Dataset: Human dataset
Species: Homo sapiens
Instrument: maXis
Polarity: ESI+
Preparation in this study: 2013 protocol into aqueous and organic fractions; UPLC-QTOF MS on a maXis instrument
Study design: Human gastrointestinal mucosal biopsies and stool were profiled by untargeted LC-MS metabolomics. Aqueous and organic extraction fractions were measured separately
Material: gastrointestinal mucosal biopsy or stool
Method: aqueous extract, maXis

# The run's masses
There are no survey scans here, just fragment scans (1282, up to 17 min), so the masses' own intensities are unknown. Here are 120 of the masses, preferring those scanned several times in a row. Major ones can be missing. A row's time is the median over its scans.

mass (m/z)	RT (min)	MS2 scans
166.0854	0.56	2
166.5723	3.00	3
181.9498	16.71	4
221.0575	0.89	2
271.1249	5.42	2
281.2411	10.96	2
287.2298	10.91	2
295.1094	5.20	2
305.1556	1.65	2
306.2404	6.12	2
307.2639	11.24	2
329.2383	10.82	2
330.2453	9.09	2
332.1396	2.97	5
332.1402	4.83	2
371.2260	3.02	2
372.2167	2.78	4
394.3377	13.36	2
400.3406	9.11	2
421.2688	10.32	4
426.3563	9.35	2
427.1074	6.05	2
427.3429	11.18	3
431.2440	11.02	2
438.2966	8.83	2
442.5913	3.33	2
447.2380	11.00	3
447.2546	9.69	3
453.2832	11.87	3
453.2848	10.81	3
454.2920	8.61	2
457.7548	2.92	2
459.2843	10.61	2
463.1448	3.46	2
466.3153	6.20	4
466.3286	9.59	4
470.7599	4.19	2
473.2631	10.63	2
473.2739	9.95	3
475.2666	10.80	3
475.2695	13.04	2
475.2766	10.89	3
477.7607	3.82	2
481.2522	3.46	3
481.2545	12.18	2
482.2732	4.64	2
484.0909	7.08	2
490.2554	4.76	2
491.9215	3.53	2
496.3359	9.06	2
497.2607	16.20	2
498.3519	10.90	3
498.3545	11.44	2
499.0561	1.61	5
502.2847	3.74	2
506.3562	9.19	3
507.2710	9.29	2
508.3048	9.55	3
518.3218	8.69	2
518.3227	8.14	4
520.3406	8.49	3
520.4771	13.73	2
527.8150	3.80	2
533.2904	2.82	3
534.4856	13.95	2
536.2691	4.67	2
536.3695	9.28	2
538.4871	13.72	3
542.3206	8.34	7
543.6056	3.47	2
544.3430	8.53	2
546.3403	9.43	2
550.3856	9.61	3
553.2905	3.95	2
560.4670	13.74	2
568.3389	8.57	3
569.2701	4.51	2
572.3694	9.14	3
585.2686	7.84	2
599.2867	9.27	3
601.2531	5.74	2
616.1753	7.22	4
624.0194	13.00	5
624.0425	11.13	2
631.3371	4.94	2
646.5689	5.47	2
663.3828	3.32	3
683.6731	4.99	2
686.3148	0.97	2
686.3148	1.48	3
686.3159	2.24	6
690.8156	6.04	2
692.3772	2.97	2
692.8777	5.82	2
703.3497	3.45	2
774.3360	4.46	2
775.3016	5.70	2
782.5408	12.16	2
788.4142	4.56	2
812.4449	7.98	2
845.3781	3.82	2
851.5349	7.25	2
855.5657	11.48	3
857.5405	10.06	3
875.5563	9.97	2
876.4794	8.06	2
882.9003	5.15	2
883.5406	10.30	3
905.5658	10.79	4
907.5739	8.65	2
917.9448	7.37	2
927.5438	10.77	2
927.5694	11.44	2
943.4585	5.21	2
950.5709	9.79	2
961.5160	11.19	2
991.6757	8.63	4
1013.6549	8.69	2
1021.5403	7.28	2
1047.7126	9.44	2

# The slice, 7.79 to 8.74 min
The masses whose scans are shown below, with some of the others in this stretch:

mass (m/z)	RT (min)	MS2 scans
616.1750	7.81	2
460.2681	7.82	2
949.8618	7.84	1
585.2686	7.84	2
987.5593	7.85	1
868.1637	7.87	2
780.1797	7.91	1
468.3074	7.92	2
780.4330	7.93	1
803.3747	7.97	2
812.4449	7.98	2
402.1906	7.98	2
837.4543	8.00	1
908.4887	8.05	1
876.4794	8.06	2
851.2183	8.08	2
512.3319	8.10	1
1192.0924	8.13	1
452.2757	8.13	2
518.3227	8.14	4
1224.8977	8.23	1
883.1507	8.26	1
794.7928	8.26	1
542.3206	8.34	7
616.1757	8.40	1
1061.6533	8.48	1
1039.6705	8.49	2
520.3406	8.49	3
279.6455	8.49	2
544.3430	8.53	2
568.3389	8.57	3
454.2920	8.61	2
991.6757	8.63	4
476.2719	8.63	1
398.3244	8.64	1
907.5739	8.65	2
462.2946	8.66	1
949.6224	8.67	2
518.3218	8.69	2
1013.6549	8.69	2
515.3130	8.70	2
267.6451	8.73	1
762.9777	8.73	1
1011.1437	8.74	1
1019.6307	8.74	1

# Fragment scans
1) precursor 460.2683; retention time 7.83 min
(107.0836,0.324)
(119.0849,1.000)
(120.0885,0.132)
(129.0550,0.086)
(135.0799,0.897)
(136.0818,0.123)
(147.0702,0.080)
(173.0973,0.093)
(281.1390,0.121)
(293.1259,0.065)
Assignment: Ion formula C26H38NO6+; adduct and structure open.
Peak assignments:
  m/z 119.0849 C9H11+
  m/z 129.0550 C6H9O3+
  m/z 135.0799 C9H11O+
  m/z 281.1390 C18H19NO2+•

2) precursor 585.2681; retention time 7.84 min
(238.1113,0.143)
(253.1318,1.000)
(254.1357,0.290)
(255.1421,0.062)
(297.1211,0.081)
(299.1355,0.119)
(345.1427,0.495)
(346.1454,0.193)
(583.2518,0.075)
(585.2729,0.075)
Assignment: C33H37N4O6+; most likely C33H36N4O6 as [M+H]+. No structure assigned. Likely class: Tetrapyrroles and derivatives.
Peak assignments:
  m/z 253.1318 C16H17N2O+
  m/z 297.1211 C17H17N2O3+
  m/z 345.1427 C18H21N2O5+
  m/z 585.2729 C33H37N4O6+ precursor
Structure candidates for C33H36N4O6 [M+H]+, most likely first:
  C=CC1=C(C)C(=Cc2[nH]c(Cc3[nH]c(C=C4NC(=O)C(C)=C4CCC(=O)O)c(CCC(=O)O)c3C)c(C)c2C=C)NC1=O 14%
  C=CC1=C(C)C(=O)NC1=Cc1[nH]c(Cc2[nH]c(C=C3NC(=O)C(C)=C3CCC(=O)O)c(CCC(=O)O)c2C)c(C=C)c1C 7%
  C=C=c1c(C)c(O)[nH]c1=Cc1[nH]c(Cc2[nH]c(C=c3[nH]c(O)c(C)c3=CCC(=O)O)c(CCC(=O)O)c2C)c(C)c1C=C 4%
  something else 75%

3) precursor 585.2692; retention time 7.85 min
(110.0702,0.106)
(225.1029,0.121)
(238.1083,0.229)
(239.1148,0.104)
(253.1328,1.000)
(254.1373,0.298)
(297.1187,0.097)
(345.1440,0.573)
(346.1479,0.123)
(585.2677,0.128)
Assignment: C33H37N4O6+; most likely C33H36N4O6 as [M+H]+. No structure assigned. Likely class: Tetrapyrroles and derivatives. This scan alone may not settle the call.
Peak assignments:
  m/z 110.0702 C5H8N3+
  m/z 238.1083 C15H14N2O+•
  m/z 239.1148 C12H17NO4+•
  m/z 253.1328 C16H17N2O+
  m/z 297.1187 C12H17N4O5+
  m/z 345.1440 C18H21N2O5+
  m/z 585.2677 C33H37N4O6+ precursor
Structure candidates for C33H36N4O6 [M+H]+, most likely first:
  C=CC1=C(C)C(=Cc2[nH]c(Cc3[nH]c(C=C4NC(=O)C(C)=C4CCC(=O)O)c(CCC(=O)O)c3C)c(C)c2C=C)NC1=O 12%
  C=CC1=C(C)C(=O)NC1=Cc1[nH]c(Cc2[nH]c(C=C3NC(=O)C(C)=C3CCC(=O)O)c(CCC(=O)O)c2C)c(C=C)c1C 6%
  C=C=c1c(C)c(O)[nH]c1=Cc1[nH]c(Cc2[nH]c(C=c3[nH]c(O)c(C)c3=CCC(=O)O)c(CCC(=O)O)c2C)c(C)c1C=C 4%
  something else 78%

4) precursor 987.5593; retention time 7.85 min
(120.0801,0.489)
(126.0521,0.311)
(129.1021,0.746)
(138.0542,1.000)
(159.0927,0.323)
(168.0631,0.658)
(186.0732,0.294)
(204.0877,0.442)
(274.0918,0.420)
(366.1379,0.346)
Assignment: No confident formula. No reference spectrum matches.

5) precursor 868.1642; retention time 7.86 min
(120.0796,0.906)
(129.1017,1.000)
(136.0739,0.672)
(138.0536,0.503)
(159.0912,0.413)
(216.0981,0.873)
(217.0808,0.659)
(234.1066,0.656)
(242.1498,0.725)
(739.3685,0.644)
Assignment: No confident formula. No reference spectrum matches.

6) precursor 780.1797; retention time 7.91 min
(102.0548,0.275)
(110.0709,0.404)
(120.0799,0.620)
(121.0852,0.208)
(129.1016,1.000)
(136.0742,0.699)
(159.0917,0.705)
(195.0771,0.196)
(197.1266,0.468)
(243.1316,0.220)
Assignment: Small ions: 102.0548 C4H8NO2+. No confident formula. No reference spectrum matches.

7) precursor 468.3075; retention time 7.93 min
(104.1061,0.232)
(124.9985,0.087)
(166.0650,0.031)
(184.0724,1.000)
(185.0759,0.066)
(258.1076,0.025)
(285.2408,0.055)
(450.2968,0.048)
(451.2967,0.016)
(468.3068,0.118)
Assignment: lysophosphatidylcholine; LPC 14:0; C22H46NO7P; [M+H]+.
Peak assignments:
  m/z 104.1061 C5H14NO+
  m/z 124.9985 C2H6O4P+
  m/z 184.0724 C5H15NO4P+
  m/z 285.2408 C17H33O3+
  m/z 450.2968 C22H45NO6P+
  m/z 468.3068 C22H47NO7P+ precursor

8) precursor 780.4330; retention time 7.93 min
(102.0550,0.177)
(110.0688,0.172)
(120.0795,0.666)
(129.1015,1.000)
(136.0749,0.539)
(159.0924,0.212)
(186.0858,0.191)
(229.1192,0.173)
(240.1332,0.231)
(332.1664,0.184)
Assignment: Small ions: 102.0550 C4H8NO2+. No confident formula. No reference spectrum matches.

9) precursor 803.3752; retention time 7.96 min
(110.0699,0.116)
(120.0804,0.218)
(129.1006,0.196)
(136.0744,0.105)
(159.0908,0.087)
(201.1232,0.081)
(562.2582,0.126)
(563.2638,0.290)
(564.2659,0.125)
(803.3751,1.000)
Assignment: Small ions: 159.0908 C10H11N2+. Commonly read as 159.0908 (tryptophan immonium), though other structures fit. No confident formula. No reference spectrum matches.

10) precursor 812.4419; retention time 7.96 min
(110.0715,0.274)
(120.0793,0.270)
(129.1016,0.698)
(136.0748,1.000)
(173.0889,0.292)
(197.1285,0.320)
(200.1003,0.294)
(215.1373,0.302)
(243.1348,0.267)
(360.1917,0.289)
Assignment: No confident formula. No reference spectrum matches.

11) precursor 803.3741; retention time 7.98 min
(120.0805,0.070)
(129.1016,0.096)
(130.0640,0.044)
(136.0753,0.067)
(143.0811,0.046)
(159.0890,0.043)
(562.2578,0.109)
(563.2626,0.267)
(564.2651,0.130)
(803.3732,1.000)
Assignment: Small ions: 130.0640 C9H8N+. Commonly read as 130.0640 (indole methylene), though other structures fit. No confident formula. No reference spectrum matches.

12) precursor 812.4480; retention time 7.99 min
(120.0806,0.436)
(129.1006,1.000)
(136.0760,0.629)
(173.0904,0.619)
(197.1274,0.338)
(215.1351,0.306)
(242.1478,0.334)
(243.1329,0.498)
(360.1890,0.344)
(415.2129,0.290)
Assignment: Small ions: 136.0760 C8H10NO+. Commonly read as 136.0760 (tyrosine immonium), though other structures fit. No confident formula. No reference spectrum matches.

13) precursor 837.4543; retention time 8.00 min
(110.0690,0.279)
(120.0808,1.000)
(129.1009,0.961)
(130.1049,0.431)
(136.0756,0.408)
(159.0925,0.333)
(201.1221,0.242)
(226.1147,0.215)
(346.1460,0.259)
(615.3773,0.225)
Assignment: Small ions: 136.0756 C8H10NO+. Commonly read as 136.0756 (tyrosine immonium), though other structures fit. No confident formula. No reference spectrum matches.

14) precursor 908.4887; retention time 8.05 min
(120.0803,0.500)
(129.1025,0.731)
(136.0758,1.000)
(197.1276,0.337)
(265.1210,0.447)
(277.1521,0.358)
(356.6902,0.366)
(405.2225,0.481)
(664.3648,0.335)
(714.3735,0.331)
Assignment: Small ions: 136.0758 C8H10NO+. Commonly read as 136.0758 (tyrosine immonium), though other structures fit. No confident formula. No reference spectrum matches.

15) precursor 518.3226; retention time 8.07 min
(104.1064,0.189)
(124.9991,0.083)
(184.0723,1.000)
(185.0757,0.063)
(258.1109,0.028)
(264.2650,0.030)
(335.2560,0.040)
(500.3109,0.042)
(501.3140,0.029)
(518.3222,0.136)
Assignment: lysophosphatidylcholine; LPC 18:3; C26H48NO7P; [M+H]+.
Peak assignments:
  m/z 104.1064 C5H14NO+
  m/z 124.9991 C2H6O4P+
  m/z 184.0723 C5H15NO4P+
  m/z 335.2560 C21H35O3+
  m/z 500.3109 C26H47NO6P+
  m/z 518.3222 C26H49NO7P+ precursor

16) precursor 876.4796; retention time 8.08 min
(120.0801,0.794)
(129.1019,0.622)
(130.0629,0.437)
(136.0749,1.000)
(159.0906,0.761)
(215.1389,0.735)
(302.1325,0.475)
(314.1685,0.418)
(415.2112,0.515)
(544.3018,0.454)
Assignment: Small ions: 159.0906 C10H11N2+. Commonly read as 159.0906 (tryptophan immonium), though other structures fit. No confident formula. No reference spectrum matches.

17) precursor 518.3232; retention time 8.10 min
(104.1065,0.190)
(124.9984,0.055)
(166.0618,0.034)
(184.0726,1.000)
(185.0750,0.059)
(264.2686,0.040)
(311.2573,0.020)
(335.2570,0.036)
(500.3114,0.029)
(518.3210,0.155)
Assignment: [M+H]+ of LPC 18:3, C26H48NO7P (rule-based lipid annotation). Double-bond position and branching are not determined.
Peak assignments:
  m/z 104.1065 C5H14NO+
  m/z 124.9984 C2H6O4P+
  m/z 184.0726 C5H15NO4P+
  m/z 264.2686 C18H34N+
  m/z 518.3210 C26H49NO7P+ precursor

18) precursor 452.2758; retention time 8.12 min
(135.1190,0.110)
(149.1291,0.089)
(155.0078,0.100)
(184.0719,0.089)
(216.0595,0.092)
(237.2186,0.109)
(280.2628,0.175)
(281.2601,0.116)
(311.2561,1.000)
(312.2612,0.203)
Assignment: Ion formula C21H43NO7P+; adduct and structure open. Likely class: Glycerophospholipids.
Peak assignments:
  m/z 184.0719 C5H15NO4P+
  m/z 237.2186 C16H29O+
  m/z 280.2628 C18H34NO+
  m/z 311.2561 C19H35O3+

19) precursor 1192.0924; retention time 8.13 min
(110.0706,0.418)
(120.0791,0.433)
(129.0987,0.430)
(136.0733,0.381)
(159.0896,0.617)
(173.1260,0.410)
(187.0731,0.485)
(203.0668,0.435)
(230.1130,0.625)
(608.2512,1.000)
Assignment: No confident formula. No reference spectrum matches.

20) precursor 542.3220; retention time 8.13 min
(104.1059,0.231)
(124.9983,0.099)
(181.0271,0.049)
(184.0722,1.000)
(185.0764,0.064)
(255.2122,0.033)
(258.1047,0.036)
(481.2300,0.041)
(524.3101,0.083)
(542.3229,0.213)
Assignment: LPC 20:5, C28H48NO7P, [M+H]+; lysophosphatidylcholine by its class-specific fragments. Double-bond position and branching are not determined.
Peak assignments:
  m/z 104.1059 C5H14NO+
  m/z 124.9983 C2H6O4P+
  m/z 184.0722 C5H15NO4P+
  m/z 524.3101 C28H47NO6P+
  m/z 542.3229 C28H49NO7P+ precursor

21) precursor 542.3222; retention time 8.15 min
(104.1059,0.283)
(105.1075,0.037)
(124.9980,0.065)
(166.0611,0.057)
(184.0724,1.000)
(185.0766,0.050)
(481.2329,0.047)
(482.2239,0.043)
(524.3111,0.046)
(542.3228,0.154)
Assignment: LPC 20:5, C28H48NO7P, [M+H]+; lysophosphatidylcholine by its class-specific fragments. The chain is known only by its carbons and double bonds.
Peak assignments:
  m/z 104.1059 C5H14NO+
  m/z 124.9980 C2H6O4P+
  m/z 166.0611 C5H13NO3P+
  m/z 184.0724 C5H15NO4P+
  m/z 524.3111 C28H47NO6P+
  m/z 542.3228 C28H49NO7P+ precursor

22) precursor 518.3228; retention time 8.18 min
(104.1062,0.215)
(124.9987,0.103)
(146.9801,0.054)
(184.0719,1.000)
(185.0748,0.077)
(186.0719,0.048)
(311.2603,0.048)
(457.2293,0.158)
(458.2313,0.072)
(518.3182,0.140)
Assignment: C26H49NO7P+; most likely C26H48NO7P as [M+H]+. No structure assigned. Likely class: Glycerophospholipids.
Peak assignments:
  m/z 104.1062 C5H14NO+
  m/z 124.9987 C2H6O4P+
  m/z 184.0719 C5H15NO4P+
  m/z 518.3182 C26H49NO7P+ precursor

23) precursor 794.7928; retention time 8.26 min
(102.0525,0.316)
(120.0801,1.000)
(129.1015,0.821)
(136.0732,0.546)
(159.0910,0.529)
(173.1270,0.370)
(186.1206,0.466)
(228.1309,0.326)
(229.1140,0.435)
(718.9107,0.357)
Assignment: No confident formula. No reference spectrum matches.

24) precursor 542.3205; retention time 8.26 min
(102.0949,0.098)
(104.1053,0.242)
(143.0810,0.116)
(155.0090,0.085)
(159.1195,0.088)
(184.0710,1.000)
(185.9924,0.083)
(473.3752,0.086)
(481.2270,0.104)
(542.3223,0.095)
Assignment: [M+H]+ of LPC 20:5, C28H48NO7P (rule-based lipid annotation).
Peak assignments:
  m/z 104.1053 C5H14NO+
  m/z 155.0090 C3H8O5P+
  m/z 184.0710 C5H15NO4P+
  m/z 542.3223 C28H49NO7P+ precursor

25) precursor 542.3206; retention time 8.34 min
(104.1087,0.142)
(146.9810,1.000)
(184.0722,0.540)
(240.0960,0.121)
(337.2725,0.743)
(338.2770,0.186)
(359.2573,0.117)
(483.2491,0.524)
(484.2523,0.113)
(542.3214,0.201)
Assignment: Tentative composition C28H49NO7P+. Likely class: Glycerophospholipids.
Peak assignments:
  m/z 184.0722 C5H15NO4P+
  m/z 337.2725 C21H37O3+
  m/z 359.2573 C23H35O3+
  m/z 483.2491 C25H40O7P+
  m/z 542.3214 C28H49NO7P+ precursor

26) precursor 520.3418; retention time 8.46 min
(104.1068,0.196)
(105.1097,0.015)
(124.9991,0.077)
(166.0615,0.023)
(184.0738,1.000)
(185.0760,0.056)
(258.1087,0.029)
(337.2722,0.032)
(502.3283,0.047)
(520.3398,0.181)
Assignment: Level 3: LPC 18:2 | C26H50NO7P | [M+H]+. Double-bond position and branching are not determined.
Peak assignments:
  m/z 104.1068 C5H14NO+
  m/z 124.9991 C2H6O4P+
  m/z 502.3283 C26H49NO6P+
  m/z 520.3398 C26H51NO7P+ precursor

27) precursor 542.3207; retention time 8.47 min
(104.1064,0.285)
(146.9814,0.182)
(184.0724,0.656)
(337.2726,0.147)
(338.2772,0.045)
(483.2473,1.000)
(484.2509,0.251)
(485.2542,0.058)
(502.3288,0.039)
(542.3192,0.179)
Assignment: Likely the lipid LPC 18:2 (C26H50NO7P, [M+Na]+).
Peak assignments:
  m/z 104.1064 C5H14NO+
  m/z 146.9814 C2H5NaO4P+
  m/z 337.2726 C21H37O3+
  m/z 483.2473 C23H41NaO7P+
  m/z 542.3192 C26H50NNaO7P+ precursor

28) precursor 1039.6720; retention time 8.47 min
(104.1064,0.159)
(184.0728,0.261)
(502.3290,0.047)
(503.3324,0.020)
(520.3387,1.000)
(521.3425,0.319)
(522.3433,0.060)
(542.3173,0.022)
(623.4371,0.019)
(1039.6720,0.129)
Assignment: Elutes with scan 26, and together they fit one molecule, C26H50NO7P, as [M+H]+ there and [2M+H]+ here. That would make the ion C52H101N2O14P2+.

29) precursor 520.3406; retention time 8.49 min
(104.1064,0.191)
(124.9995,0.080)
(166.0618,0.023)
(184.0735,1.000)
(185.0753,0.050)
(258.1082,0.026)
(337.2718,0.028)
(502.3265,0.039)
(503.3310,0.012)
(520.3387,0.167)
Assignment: Fragments are those of a lysophosphatidylcholine. Mass fits LPC 18:2, C26H50NO7P, as [M+H]+.
Peak assignments:
  m/z 104.1064 C5H14NO+
  m/z 124.9995 C2H6O4P+
  m/z 520.3387 C26H51NO7P+ precursor

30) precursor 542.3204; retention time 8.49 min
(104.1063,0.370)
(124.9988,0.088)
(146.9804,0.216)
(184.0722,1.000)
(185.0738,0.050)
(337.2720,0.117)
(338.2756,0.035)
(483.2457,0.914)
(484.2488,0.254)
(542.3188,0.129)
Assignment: Ion formula C26H50NNaO7P+; adduct and structure open. Likely class: Glycerophospholipids.
Peak assignments:
  m/z 104.1063 C5H14NO+
  m/z 146.9804 C2H5NaO4P+
  m/z 483.2457 C23H41NaO7P+
  m/z 542.3188 C26H50NNaO7P+ precursor

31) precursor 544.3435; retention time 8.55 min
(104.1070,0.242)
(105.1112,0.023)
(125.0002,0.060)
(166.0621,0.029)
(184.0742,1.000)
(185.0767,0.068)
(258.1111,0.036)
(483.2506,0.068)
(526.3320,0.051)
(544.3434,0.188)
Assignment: Likely the lipid LPC 20:4 (C28H50NO7P, [M+H]+).
Peak assignments:
  m/z 104.1070 C5H14NO+
  m/z 125.0002 C2H6O4P+

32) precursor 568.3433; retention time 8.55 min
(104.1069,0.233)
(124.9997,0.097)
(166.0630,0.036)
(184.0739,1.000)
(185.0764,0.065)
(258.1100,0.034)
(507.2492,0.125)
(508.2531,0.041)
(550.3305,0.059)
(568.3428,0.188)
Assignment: Likely the lipid LPC 22:6 (C30H50NO7P, [M+H]+).
Peak assignments:
  m/z 104.1069 C5H14NO+
  m/z 124.9997 C2H6O4P+
  m/z 568.3428 C30H51NO7P+ precursor

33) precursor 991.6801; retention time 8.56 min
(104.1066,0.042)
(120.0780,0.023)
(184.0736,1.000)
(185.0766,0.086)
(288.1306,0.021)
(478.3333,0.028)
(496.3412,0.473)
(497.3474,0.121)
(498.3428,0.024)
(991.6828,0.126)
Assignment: Ion formula C48H101N2O14P2+; adduct and structure open. Likely class: Glycerophospholipids.
Peak assignments:
  m/z 104.1066 C5H14NO+

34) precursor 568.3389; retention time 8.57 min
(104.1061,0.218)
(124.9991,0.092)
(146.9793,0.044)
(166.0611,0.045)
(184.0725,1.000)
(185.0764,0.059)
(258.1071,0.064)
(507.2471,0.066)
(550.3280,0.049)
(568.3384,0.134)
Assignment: Likely the lipid LPC 22:6 (C30H50NO7P, [M+H]+).
Peak assignments:
  m/z 104.1061 C5H14NO+
  m/z 124.9991 C2H6O4P+
  m/z 166.0611 C5H13NO3P+
  m/z 184.0725 C5H15NO4P+
  m/z 258.1071 C8H21NO6P+
  m/z 550.3280 C30H49NO6P+
  m/z 568.3384 C30H51NO7P+ precursor

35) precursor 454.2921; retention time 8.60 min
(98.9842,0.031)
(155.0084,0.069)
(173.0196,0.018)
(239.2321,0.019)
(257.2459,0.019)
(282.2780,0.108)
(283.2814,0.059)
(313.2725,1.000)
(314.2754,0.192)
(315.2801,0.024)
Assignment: [M+H]+ of LPE 16:0, C21H44NO7P (rule-based lipid annotation).
Peak assignments:
  m/z 155.0084 C3H8O5P+
  m/z 282.2780 C18H36NO+
  m/z 313.2725 C19H37O3+

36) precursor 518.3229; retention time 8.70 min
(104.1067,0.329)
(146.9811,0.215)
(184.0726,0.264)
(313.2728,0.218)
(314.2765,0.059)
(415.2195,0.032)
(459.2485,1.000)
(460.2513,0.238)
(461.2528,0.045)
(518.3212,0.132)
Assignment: [M+Na]+ of LPC 16:0, C24H50NO7P.
Peak assignments:
  m/z 104.1067 C5H14NO+
  m/z 146.9811 C2H5NaO4P+
  m/z 313.2728 C19H37O3+
  m/z 459.2485 C21H41NaO7P+
  m/z 518.3212 C24H50NNaO7P+ precursor

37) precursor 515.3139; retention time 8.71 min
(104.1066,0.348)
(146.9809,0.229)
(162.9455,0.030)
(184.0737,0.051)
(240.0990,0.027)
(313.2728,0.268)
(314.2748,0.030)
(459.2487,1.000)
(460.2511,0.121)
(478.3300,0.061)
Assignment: Neutral losses: C4H8 to 459.2487. Small ions: 104.1066 C5H14NO+. Commonly read as 104.1066 (choline), though other structures fit. No confident formula. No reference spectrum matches.

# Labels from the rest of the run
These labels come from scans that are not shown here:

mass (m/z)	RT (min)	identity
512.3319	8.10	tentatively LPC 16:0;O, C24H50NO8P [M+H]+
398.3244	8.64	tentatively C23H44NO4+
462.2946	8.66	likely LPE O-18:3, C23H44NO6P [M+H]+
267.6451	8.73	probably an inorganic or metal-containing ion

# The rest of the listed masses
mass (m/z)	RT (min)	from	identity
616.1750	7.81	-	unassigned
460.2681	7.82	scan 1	C26H38NO6+
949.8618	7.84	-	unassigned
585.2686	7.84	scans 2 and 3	probably C33H36N4O6 [M+H]+
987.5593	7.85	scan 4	unassigned
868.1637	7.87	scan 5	unassigned
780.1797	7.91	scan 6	unassigned
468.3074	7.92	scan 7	LPC 14:0, C22H46NO7P [M+H]+
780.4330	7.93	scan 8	unassigned
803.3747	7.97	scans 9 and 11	unassigned
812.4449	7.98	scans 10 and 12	unassigned
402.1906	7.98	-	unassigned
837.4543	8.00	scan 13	unassigned
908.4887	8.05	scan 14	unassigned
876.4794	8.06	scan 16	unassigned
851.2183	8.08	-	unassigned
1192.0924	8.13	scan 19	unassigned
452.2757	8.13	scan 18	C21H43NO7P+
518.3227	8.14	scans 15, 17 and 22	LPC 18:3, C26H48NO7P [M+H]+
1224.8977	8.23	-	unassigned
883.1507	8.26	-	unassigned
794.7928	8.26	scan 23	unassigned
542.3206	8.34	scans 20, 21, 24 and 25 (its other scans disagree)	LPC 20:5, C28H48NO7P [M+H]+
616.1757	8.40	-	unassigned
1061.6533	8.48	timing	probably [2M+Na]+ of the molecule that gives 520.3406 (LPC 18:2)
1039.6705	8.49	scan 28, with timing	probably [2M+H]+ of the molecule that gives 520.3406 (LPC 18:2)
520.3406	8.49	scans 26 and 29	LPC 18:2, C26H50NO7P [M+H]+
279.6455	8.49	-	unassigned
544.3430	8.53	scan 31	likely LPC 20:4, C28H50NO7P [M+H]+
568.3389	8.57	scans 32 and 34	likely LPC 22:6, C30H50NO7P [M+H]+
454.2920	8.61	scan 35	LPE 16:0, C21H44NO7P [M+H]+
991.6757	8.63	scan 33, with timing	probably [2M+H]+ of the molecule that gives 518.3218 (LPC 16:0)
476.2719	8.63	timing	probably [M+Na]+ of the molecule that gives 454.2920 (LPE 16:0)
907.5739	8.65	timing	probably [2M+H]+ of the molecule that gives 454.2920 (LPE 16:0)
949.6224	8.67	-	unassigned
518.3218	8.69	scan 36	LPC 16:0, C24H50NO7P [M+Na]+
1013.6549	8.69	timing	probably [2M+Na]+ of the molecule that gives 518.3218 (LPC 16:0)
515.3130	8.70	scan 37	unassigned
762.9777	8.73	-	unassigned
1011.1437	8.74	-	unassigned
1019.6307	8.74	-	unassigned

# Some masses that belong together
- At 8.49 min, 3 masses probably come from one molecule, LPC 18:2 (C26H50NO7P): 520.3406 [M+H]+, 1039.6705 [2M+H]+ and 1061.6533 [2M+Na]+.
- At 8.61 min, 3 masses probably come from one molecule, LPE 16:0 (C21H44NO7P): 454.2920 [M+H]+, 476.2719 [M+Na]+ and 907.5739 [2M+H]+.
- At 8.69 min, 3 masses probably come from one molecule, LPC 16:0 (C24H50NO7P): 518.3218 [M+Na]+, 991.6757 [2M+H]+ and 1013.6549 [2M+Na]+.